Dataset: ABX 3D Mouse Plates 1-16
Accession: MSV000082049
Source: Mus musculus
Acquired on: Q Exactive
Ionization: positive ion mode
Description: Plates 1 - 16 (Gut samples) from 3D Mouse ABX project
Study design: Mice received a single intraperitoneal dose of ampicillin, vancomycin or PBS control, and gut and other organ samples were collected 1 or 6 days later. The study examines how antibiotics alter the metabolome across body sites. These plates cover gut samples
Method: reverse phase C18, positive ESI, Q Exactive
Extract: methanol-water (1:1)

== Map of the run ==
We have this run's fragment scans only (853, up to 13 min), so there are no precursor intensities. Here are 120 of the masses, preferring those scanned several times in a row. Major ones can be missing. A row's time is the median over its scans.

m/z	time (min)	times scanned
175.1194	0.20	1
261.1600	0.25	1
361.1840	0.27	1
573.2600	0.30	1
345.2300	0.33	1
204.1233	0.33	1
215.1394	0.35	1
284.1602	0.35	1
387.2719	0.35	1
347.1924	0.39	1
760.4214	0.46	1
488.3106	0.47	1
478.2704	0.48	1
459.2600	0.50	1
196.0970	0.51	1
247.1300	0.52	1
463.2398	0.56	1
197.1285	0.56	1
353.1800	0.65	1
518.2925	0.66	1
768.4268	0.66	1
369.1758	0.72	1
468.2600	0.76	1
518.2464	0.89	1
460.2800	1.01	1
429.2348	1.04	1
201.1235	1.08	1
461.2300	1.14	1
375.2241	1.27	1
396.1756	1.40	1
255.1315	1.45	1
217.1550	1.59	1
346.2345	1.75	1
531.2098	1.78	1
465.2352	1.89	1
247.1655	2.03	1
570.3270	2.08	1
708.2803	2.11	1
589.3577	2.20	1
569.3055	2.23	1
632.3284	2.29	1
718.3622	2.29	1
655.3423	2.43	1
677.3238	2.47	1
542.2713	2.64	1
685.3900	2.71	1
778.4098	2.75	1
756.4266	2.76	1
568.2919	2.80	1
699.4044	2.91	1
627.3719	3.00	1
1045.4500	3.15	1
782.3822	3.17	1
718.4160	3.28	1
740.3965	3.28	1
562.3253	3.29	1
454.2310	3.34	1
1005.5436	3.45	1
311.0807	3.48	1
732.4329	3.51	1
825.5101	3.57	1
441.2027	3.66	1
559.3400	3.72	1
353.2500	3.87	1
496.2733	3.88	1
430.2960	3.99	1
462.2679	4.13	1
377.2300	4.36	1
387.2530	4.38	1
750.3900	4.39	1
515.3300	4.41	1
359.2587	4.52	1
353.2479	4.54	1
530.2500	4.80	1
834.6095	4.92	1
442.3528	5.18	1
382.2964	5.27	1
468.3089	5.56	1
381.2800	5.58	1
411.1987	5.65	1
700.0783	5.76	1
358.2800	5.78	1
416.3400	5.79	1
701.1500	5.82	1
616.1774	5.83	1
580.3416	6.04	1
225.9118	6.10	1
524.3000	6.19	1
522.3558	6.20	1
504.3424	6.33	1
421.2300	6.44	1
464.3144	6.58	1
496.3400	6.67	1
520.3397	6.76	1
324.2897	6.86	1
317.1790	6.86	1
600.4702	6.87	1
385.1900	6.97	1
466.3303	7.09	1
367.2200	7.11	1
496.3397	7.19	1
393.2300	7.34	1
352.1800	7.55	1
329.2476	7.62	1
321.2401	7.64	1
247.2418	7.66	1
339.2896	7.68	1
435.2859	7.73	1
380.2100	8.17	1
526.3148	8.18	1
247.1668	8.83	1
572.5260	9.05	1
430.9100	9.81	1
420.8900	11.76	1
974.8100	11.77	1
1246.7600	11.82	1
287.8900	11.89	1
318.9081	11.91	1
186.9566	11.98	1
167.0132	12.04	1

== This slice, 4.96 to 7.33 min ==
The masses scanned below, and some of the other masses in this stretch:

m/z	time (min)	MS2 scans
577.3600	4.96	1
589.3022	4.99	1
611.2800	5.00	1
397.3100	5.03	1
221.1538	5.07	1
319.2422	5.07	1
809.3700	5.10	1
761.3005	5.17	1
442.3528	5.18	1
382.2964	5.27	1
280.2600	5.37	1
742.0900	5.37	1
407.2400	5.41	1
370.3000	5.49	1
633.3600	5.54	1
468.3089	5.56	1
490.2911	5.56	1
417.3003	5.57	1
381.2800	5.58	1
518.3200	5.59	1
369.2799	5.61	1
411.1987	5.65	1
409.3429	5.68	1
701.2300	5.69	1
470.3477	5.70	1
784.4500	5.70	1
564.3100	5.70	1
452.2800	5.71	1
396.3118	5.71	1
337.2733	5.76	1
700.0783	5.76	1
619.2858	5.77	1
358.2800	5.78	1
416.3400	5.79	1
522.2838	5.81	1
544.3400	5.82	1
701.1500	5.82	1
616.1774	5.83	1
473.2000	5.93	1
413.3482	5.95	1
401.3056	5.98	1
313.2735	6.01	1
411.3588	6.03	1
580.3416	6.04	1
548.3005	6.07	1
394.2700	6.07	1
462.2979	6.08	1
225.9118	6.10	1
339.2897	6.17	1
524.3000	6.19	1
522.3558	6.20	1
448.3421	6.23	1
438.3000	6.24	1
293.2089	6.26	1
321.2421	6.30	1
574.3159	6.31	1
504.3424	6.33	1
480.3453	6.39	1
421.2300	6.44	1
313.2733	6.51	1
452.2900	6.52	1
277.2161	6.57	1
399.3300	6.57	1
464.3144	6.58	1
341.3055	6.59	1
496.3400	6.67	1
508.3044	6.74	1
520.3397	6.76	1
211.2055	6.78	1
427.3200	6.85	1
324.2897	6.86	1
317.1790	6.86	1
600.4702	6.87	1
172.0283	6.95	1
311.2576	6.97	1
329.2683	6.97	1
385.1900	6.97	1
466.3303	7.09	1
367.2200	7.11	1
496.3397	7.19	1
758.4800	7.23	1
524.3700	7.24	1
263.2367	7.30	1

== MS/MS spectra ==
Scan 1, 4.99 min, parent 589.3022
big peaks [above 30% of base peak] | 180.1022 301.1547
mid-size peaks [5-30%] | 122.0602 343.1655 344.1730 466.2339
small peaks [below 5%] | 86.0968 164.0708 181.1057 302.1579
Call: C33H41N4O6+; most likely C33H40N4O6 as [M+H]+. No structure assigned. Class: Tetrapyrroles and derivatives.
Annotated peaks: 466.2339: C26H32N3O5+ | 343.1655: C19H23N2O4+ | 301.1547: C17H21N2O3+ | 180.1022: C10H14NO2+ | 164.0708: C9H10NO2+ | 122.0602: C7H8NO+
Chance of each structure for C33H40N4O6 [M+H]+: 23% C=CC1=C(C)C(Cc2[nH]c(Cc3[nH]c(CC4NC(=O)C(C)=C4C=C)c(C)c3CCC(=O)O)c(CCC(=O)O)c2C)NC1=O | 3% CCC1=C(C)C(=O)NC1=Cc1[nH]c(Cc2[nH]c(C=C3NC(=O)C(C)=C3CC)c(C)c2CCC(=O)O)c(CCC(=O)O)c1C | 3% C=CC1=C(C)C(Cc2[nH]c(Cc3[nH]c(CC4NC(=O)C(C=C)=C4C)c(C)c3CCC(=O)O)c(CCC(=O)O)c2C)NC1=O (in silico) | 71% not listed

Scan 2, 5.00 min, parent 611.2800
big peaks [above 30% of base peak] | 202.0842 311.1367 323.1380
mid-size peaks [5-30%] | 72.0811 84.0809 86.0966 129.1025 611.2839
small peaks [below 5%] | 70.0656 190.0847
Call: Small ions: 129.1025 C6H13N2O+, 86.0966 C5H12N+, 84.0809 C5H10N+, 72.0811 C4H10N+. Possible markers: 86.0966 (leucine or isoleucine immonium). Formula: undetermined. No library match.

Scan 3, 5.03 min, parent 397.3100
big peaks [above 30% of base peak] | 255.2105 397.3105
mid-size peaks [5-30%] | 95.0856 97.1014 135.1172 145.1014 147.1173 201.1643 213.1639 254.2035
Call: Ion formula C27H41O2+; adduct and structure open. Class: Steroids and steroid derivatives.
Annotated peaks: 397.3105: C27H41O2+ (precursor) | 255.2105: C19H27+ | 254.2035: C19H26+• | 213.1639: C16H21+ | 201.1643: C15H21+ | 147.1173: C11H15+ | 145.1014: C11H13+ | 135.1172: C10H15+ | 97.1014: C7H13+ | 95.0856: C7H11+

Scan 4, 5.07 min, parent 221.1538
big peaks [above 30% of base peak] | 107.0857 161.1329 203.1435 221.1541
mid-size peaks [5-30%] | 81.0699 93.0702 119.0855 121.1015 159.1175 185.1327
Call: Ion formula C14H21O2+; adduct and structure open.
Annotated peaks: 221.1541: C14H21O2+ (precursor) | 203.1435: C14H19O+ | 185.1327: C14H17+ | 161.1329: C12H17+ | 159.1175: C12H15+ | 121.1015: C9H13+ | 119.0855: C9H11+ | 107.0857: C8H11+ | 93.0702: C7H9+ | 81.0699: C6H9+

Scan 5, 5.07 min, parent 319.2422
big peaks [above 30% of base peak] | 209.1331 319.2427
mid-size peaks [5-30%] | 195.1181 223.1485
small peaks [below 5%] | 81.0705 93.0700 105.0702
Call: Best ion formula, uncertain: C24H31+.
Annotated peaks: 319.2427: C24H31+ (precursor) | 223.1485: C17H19+ | 209.1331: C16H17+ | 195.1181: C15H15+ | 105.0702: C8H9+ | 93.0700: C7H9+ | 81.0705: C6H9+

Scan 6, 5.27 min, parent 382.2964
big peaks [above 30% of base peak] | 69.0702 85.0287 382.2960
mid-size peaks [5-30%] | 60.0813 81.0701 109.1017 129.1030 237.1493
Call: Ion formula C22H40NO4+; adduct and structure open.
Annotated peaks: 382.2960: C22H40NO4+ (precursor) | 237.1493: C14H21O3+ | 109.1017: C8H13+ | 85.0287: C4H5O2+ | 81.0701: C6H9+ | 69.0702: C5H9+ | 60.0813: C3H10N+

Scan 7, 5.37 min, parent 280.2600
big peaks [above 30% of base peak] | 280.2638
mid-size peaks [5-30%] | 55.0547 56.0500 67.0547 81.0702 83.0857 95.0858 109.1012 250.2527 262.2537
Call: Small ions: 67.0547 C5H7+, 56.0500 C3H6N+, 55.0547 C4H7+. Formula: undetermined. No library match.

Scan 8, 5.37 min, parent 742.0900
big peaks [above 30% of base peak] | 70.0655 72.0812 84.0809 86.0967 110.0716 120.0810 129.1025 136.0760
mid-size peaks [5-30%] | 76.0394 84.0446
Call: Small ions: 136.0760 C8H10NO+, 129.1025 C6H13N2O+, 120.0810 C8H10N+, 110.0716 C5H8N3+, 86.0967 C5H12N+, 84.0809 C5H10N+, 84.0446 C4H6NO+, 76.0394 C2H6NO2+, 72.0812 C4H10N+, 70.0655 C4H8N+. Possible markers: 136.0760 (tyrosine immonium), 120.0810 (phenylalanine immonium), 110.0716 (histidine immonium). Formula: undetermined. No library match.

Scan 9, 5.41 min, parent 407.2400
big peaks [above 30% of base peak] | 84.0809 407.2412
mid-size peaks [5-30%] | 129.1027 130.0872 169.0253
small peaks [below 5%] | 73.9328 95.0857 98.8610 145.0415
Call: Small ions: 130.0872 C6H12NO2+, 129.1027 C6H13N2O+, 95.0857 C7H11+, 84.0809 C5H10N+. Possible markers: 84.0809 (lysine or pipecolate immonium). Candidate ion formulas, none certain: C18H35N2O8+ 0.15. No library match.

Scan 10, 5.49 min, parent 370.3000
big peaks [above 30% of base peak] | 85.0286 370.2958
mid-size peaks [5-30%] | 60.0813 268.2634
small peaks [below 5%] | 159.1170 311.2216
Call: Small ions: 85.0286 C4H5O2+, 60.0813 C3H10N+. Possible markers: 85.0286 (the acylcarnitine marker). Formula: undetermined. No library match.

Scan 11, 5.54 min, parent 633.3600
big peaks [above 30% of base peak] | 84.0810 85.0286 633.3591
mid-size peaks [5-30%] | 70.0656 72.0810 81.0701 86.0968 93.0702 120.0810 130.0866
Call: Best ion formula, uncertain: C31H49N6O8+. The call may need more than this one scan.
Annotated peaks: 633.3591: C31H49N6O8+ (precursor) | 130.0866: C6H12NO2+ | 120.0810: C8H10N+ | 93.0702: C7H9+ | 86.0968: C5H12N+ | 85.0286: C4H5O2+ | 84.0810: C5H10N+ | 81.0701: C6H9+ | 72.0810: C4H10N+ | 70.0656: C4H8N+

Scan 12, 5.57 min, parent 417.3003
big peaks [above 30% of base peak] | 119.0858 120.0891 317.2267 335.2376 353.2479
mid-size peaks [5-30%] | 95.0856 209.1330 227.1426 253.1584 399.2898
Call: Ion formula C26H41O4+; adduct and structure open. Class: Steroids and steroid derivatives.
Annotated peaks: 399.2898: C26H39O3+ | 353.2479: C24H33O2+ | 335.2376: C24H31O+ | 317.2267: C24H29+ | 227.1426: C16H19O+ | 209.1330: C16H17+ | 119.0858: C9H11+ | 95.0856: C7H11+

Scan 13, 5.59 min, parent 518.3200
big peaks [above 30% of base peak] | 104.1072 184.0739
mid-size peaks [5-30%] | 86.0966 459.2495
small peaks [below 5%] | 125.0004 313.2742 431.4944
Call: Best ion formula, uncertain: C24H50NNaO7P+. Class: Glycerophospholipids. This ion alone may not settle the call.
Annotated peaks: 459.2495: C21H41NaO7P+ | 104.1072: C5H14NO+ | 86.0966: C5H12N+

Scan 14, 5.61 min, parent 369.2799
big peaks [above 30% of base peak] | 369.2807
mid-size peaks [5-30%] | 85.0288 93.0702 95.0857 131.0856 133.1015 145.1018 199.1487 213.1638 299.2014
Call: Best ion formula, uncertain: C25H37O2+.
Annotated peaks: 369.2807: C25H37O2+ (precursor) | 299.2014: C20H27O2+ | 213.1638: C16H21+ | 199.1487: C15H19+ | 145.1018: C11H13+ | 133.1015: C10H13+ | 131.0856: C10H11+ | 95.0857: C7H11+ | 93.0702: C7H9+ | 85.0288: C4H5O2+

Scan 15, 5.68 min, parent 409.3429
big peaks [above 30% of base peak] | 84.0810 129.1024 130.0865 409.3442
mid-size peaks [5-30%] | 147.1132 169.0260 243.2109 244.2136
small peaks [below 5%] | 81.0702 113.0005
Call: C24H45N2O3+; most likely C24H44N2O3 as [M+H]+. No structure assigned. Class: Carboxylic acids and derivatives.
Annotated peaks: 409.3442: C24H45N2O3+ (precursor) | 147.1132: C6H15N2O2+ | 130.0865: C6H12NO2+ | 129.1024: C6H13N2O+ | 84.0810: C5H10N+

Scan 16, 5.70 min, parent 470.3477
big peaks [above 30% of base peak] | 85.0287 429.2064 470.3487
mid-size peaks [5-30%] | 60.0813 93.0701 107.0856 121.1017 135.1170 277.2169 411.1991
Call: CAR 19:2;O2, C26H47NO6, [M+H]+; acylcarnitine by its class-specific fragments. The places of the oxygens and of any double bond are not determined.
Annotated peaks: 470.3487: C26H48NO6+ (precursor) | 277.2169: C18H29O2+ | 135.1170: C10H15+ | 121.1017: C9H13+ | 107.0856: C8H11+ | 93.0701: C7H9+ | 85.0287: C4H5O2+ | 60.0813: C3H10N+

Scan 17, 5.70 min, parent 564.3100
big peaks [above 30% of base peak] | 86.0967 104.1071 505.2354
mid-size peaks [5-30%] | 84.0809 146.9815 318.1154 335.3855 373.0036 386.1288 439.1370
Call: Precursor loses C3H9N to 505.2354. Small ions: 104.1071 C5H14NO+, 86.0967 C5H12N+, 84.0809 C5H10N+. Possible markers: 104.1071 (choline), 86.0967 (leucine or isoleucine immonium). Formula: undetermined. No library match.

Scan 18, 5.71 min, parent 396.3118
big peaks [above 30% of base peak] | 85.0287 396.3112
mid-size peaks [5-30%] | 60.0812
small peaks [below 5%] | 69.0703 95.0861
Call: Ion formula C23H42NO4+; adduct and structure open. Class: Fatty Acyls.
Annotated peaks: 396.3112: C23H42NO4+ (precursor) | 85.0287: C4H5O2+ | 69.0703: C5H9+ | 60.0812: C3H10N+

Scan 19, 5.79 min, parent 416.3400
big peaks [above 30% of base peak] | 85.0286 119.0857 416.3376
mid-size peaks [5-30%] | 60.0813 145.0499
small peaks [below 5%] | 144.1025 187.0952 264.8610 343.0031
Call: Ion formula C23H46NO5+; adduct and structure open. Class: Fatty Acyls.
Annotated peaks: 416.3376: C23H46NO5+ (precursor) | 145.0499: C6H9O4+ | 119.0857: C9H11+ | 85.0286: C4H5O2+ | 60.0813: C3H10N+

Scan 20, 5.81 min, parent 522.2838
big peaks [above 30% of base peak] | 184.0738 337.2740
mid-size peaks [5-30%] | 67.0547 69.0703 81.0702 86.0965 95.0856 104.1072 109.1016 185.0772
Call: C24H45NO9P+; most likely C24H44NO9P as [M+H]+. No structure assigned. Class: Glycerophospholipids.
Annotated peaks: 337.2740: C21H37O3+ | 184.0738: C5H15NO4P+ | 109.1016: C8H13+ | 104.1072: C5H14NO+ | 95.0856: C7H11+ | 86.0965: C5H12N+ | 81.0702: C6H9+ | 69.0703: C5H9+ | 67.0547: C5H7+

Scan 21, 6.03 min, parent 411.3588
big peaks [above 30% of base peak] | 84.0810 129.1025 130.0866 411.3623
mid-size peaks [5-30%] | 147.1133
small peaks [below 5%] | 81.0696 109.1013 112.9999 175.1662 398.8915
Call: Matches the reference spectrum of FA 18:1 amide of lysine: C24H46N2O3, ion [M+H]+. Class: N-acyl amide.
Annotated peaks: 411.3623: C24H47N2O3+ (precursor) | 147.1133: C6H15N2O2+ | 130.0866: C6H12NO2+ | 129.1025: C6H13N2O+ | 109.1013: C8H13+ | 84.0810: C5H10N+ | 81.0696: C6H9+

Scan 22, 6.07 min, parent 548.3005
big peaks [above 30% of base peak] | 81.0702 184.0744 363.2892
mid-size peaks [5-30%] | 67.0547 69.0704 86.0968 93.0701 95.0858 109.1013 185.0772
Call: [M+H]+ of LPS 20:3, C26H46NO9P.
Annotated peaks: 363.2892: C23H39O3+ | 184.0744: C5H15NO4P+ | 109.1013: C8H13+ | 95.0858: C7H11+ | 93.0701: C7H9+ | 86.0968: C5H12N+ | 81.0702: C6H9+ | 69.0704: C5H9+ | 67.0547: C5H7+

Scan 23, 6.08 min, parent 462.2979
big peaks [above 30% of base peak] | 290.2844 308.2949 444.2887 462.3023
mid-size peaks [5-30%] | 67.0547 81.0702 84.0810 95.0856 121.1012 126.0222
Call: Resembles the [M+H]+ spectrum of LPE O-18:2 (m/z 464.3136); the precursor differs by -H2. That gives C23H44NO6P ([M+H]+). The scaffold is a hypothesis.
Annotated peaks: 462.3023: C23H45NO6P+ (precursor) | 308.2949: C20H38NO+ | 290.2844: C20H36N+ | 121.1012: C9H13+ | 95.0856: C7H11+ | 84.0810: C5H10N+ | 81.0702: C6H9+

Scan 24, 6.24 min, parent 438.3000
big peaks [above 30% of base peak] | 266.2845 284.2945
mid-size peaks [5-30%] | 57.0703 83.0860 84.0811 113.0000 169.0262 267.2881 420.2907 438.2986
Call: Ion formula C21H45NO6P+; adduct and structure open.
Annotated peaks: 438.2986: C21H45NO6P+ (precursor) | 284.2945: C18H38NO+ | 266.2845: C18H36N+ | 169.0262: C4H10O5P+ | 113.0000: CH6O4P+ | 84.0811: C5H10N+ | 83.0860: C6H11+ | 57.0703: C4H9+

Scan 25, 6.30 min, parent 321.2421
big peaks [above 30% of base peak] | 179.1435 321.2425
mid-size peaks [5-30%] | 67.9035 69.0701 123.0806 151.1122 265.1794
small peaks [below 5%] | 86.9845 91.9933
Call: Ion formula C20H33O3+; adduct and structure open.
Annotated peaks: 321.2425: C20H33O3+ (precursor) | 265.1794: C16H25O3+ | 179.1435: C12H19O+ | 151.1122: C10H15O+ | 123.0806: C8H11O+ | 69.0701: C5H9+

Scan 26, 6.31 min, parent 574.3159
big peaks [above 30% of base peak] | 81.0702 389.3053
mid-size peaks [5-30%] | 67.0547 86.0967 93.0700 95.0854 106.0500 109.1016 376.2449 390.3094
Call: Ion formula C28H49NO9P+; adduct and structure open. Class: Glycerophospholipids.
Annotated peaks: 389.3053: C25H41O3+ | 109.1016: C8H13+ | 106.0500: C3H8NO3+ | 95.0854: C7H11+ | 93.0700: C7H9+ | 86.0967: C5H12N+ | 81.0702: C6H9+ | 67.0547: C5H7+

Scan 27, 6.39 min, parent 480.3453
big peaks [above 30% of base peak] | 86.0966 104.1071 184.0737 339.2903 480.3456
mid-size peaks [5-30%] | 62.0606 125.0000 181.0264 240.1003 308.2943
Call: C24H51NO6P+; most likely C24H50NO6P as [M+H]+. No structure assigned. Class: Glycerophospholipids.
Annotated peaks: 480.3456: C24H51NO6P+ (precursor) | 339.2903: C21H39O3+ | 308.2943: C20H38NO+ | 240.1003: C8H19NO5P+ | 184.0737: C5H15NO4P+ | 181.0264: C5H10O5P+ | 125.0000: C2H6O4P+ | 104.1071: C5H14NO+ | 86.0966: C5H12N+ | 62.0606: C2H8NO+

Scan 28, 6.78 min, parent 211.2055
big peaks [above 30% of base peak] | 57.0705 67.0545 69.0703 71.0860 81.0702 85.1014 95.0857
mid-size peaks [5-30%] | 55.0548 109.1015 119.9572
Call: Ion formula C14H27O+; adduct and structure open. Class: Fatty Acyls.
Annotated peaks: 109.1015: C8H13+ | 95.0857: C7H11+ | 85.1014: C6H13+ | 81.0702: C6H9+ | 71.0860: C5H11+ | 69.0703: C5H9+ | 67.0545: C5H7+ | 57.0705: C4H9+ | 55.0548: C4H7+

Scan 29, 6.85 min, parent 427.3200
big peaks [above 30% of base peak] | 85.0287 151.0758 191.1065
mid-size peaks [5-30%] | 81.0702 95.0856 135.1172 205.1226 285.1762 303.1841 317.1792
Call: Ion formula C28H43O3+; adduct and structure open. Class: Prenol lipids.
Annotated peaks: 205.1226: C13H17O2+ | 191.1065: C12H15O2+ | 151.0758: C9H11O2+ | 135.1172: C10H15+ | 95.0856: C7H11+ | 85.0287: C4H5O2+ | 81.0702: C6H9+
Chance of each structure for C28H42O3 [M+H]+: 23% 13'-Hydroxy-gamma-tocotrienol, CC(=CCCC(C)=CCCC(C)=CCCC1(C)CCc2cc(O)c(C)c(C)c2O1)CO | 5% CC(C)=CCCC(C)=CCCC(C)=CCCC(C)(O)CCC1=CC(=O)C(C)=C(C)C1=O | 4% CC(C)=CCCC(C)=CCCC(C)=CCCC1(C)CCc2c(C)c(OO)cc(C)c2O1 | 4% CC(C)=CCCC(C)=CCCC(C)=CCCC1(C)CCc2cc(OO)c(C)c(C)c2O1 | 64% not listed

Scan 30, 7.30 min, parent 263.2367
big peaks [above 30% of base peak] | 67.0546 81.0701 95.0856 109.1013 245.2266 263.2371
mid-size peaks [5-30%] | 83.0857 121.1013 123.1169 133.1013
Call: Ion formula C18H31O+; adduct and structure open. Class: Fatty Acyls.
Annotated peaks: 263.2371: C18H31O+ (precursor) | 245.2266: C18H29+ | 133.1013: C10H13+ | 123.1169: C9H15+ | 121.1013: C9H13+ | 109.1013: C8H13+ | 95.0856: C7H11+ | 83.0857: C6H11+ | 81.0701: C6H9+ | 67.0546: C5H7+

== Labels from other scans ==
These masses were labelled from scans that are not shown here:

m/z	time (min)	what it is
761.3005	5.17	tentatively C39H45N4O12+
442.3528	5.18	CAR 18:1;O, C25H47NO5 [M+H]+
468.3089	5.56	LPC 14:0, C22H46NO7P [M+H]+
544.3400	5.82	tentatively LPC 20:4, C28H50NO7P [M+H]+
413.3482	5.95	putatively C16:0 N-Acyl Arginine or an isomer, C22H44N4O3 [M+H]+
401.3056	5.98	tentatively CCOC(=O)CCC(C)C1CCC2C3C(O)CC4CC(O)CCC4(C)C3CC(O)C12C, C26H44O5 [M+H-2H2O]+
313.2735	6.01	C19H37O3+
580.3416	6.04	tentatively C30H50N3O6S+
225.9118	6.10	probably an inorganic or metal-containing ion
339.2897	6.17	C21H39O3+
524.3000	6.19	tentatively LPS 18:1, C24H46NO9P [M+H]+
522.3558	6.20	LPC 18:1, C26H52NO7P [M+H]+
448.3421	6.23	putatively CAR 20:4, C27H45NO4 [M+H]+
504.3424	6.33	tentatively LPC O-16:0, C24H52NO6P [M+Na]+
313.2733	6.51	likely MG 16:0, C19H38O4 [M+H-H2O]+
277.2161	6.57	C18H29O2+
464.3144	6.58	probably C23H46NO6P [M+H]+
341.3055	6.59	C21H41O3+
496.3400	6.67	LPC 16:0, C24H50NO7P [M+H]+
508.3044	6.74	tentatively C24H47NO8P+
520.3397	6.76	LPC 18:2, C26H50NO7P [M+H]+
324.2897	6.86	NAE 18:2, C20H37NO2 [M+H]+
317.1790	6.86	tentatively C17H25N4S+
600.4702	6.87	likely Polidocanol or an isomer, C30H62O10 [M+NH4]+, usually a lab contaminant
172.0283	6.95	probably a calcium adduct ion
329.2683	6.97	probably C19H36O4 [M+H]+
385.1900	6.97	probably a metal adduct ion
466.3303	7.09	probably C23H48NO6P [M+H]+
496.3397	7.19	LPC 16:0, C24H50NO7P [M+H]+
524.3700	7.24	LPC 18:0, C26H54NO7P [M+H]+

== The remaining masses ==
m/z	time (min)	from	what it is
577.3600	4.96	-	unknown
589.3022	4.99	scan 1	probably C33H40N4O6 [M+H]+
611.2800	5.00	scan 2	unknown
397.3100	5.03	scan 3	C27H41O2+
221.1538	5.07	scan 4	C14H21O2+
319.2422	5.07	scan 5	tentatively C24H31+
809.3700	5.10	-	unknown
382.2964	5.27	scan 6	C22H40NO4+
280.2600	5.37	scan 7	unknown
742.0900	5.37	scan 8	unknown
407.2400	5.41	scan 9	unknown
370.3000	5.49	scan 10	unknown
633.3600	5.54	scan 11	tentatively C31H49N6O8+
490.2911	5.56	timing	probably [M+Na]+ of the molecule that gives 468.3089 (LPC 14:0)
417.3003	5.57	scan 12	C26H41O4+
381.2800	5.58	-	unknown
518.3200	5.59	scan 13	tentatively C24H50NNaO7P+
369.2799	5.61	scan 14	tentatively C25H37O2+
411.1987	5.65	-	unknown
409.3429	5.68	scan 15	probably C24H44N2O3 [M+H]+
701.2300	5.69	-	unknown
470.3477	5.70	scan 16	CAR 19:2;O2, C26H47NO6 [M+H]+
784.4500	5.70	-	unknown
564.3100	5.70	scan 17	unknown
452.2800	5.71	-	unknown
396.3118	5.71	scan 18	C23H42NO4+
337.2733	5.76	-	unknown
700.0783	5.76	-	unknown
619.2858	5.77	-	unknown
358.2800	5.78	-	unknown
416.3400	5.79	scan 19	C23H46NO5+
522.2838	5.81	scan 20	probably C24H44NO9P [M+H]+
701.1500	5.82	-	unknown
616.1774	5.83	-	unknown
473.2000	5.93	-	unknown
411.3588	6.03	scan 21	putatively FA 18:1 amide of lysine, C24H46N2O3 [M+H]+
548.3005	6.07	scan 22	LPS 20:3, C26H46NO9P [M+H]+
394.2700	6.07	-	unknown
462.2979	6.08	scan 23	probably C23H44NO6P [M+H]+
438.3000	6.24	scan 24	C21H45NO6P+
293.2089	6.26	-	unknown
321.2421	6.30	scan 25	C20H33O3+
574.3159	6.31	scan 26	C28H49NO9P+
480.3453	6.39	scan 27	probably C24H50NO6P [M+H]+
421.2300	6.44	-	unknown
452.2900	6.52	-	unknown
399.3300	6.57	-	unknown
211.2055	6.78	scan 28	C14H27O+
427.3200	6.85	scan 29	C28H43O3+
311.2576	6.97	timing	probably [M+H-H2O]+ of the molecule that gives 329.2683 (C19H36O4)
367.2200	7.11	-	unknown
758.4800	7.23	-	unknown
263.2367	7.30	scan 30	C18H31O+

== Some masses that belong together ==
- At 5.56 min, 2 masses probably come from one molecule, LPC 14:0 (C22H46NO7P): 468.3089 [M+H]+ and 490.2911 [M+Na]+.
- At 6.97 min, 2 masses probably come from one molecule, C19H36O4: 329.2683 [M+H]+ and 311.2576 [M+H-H2O]+.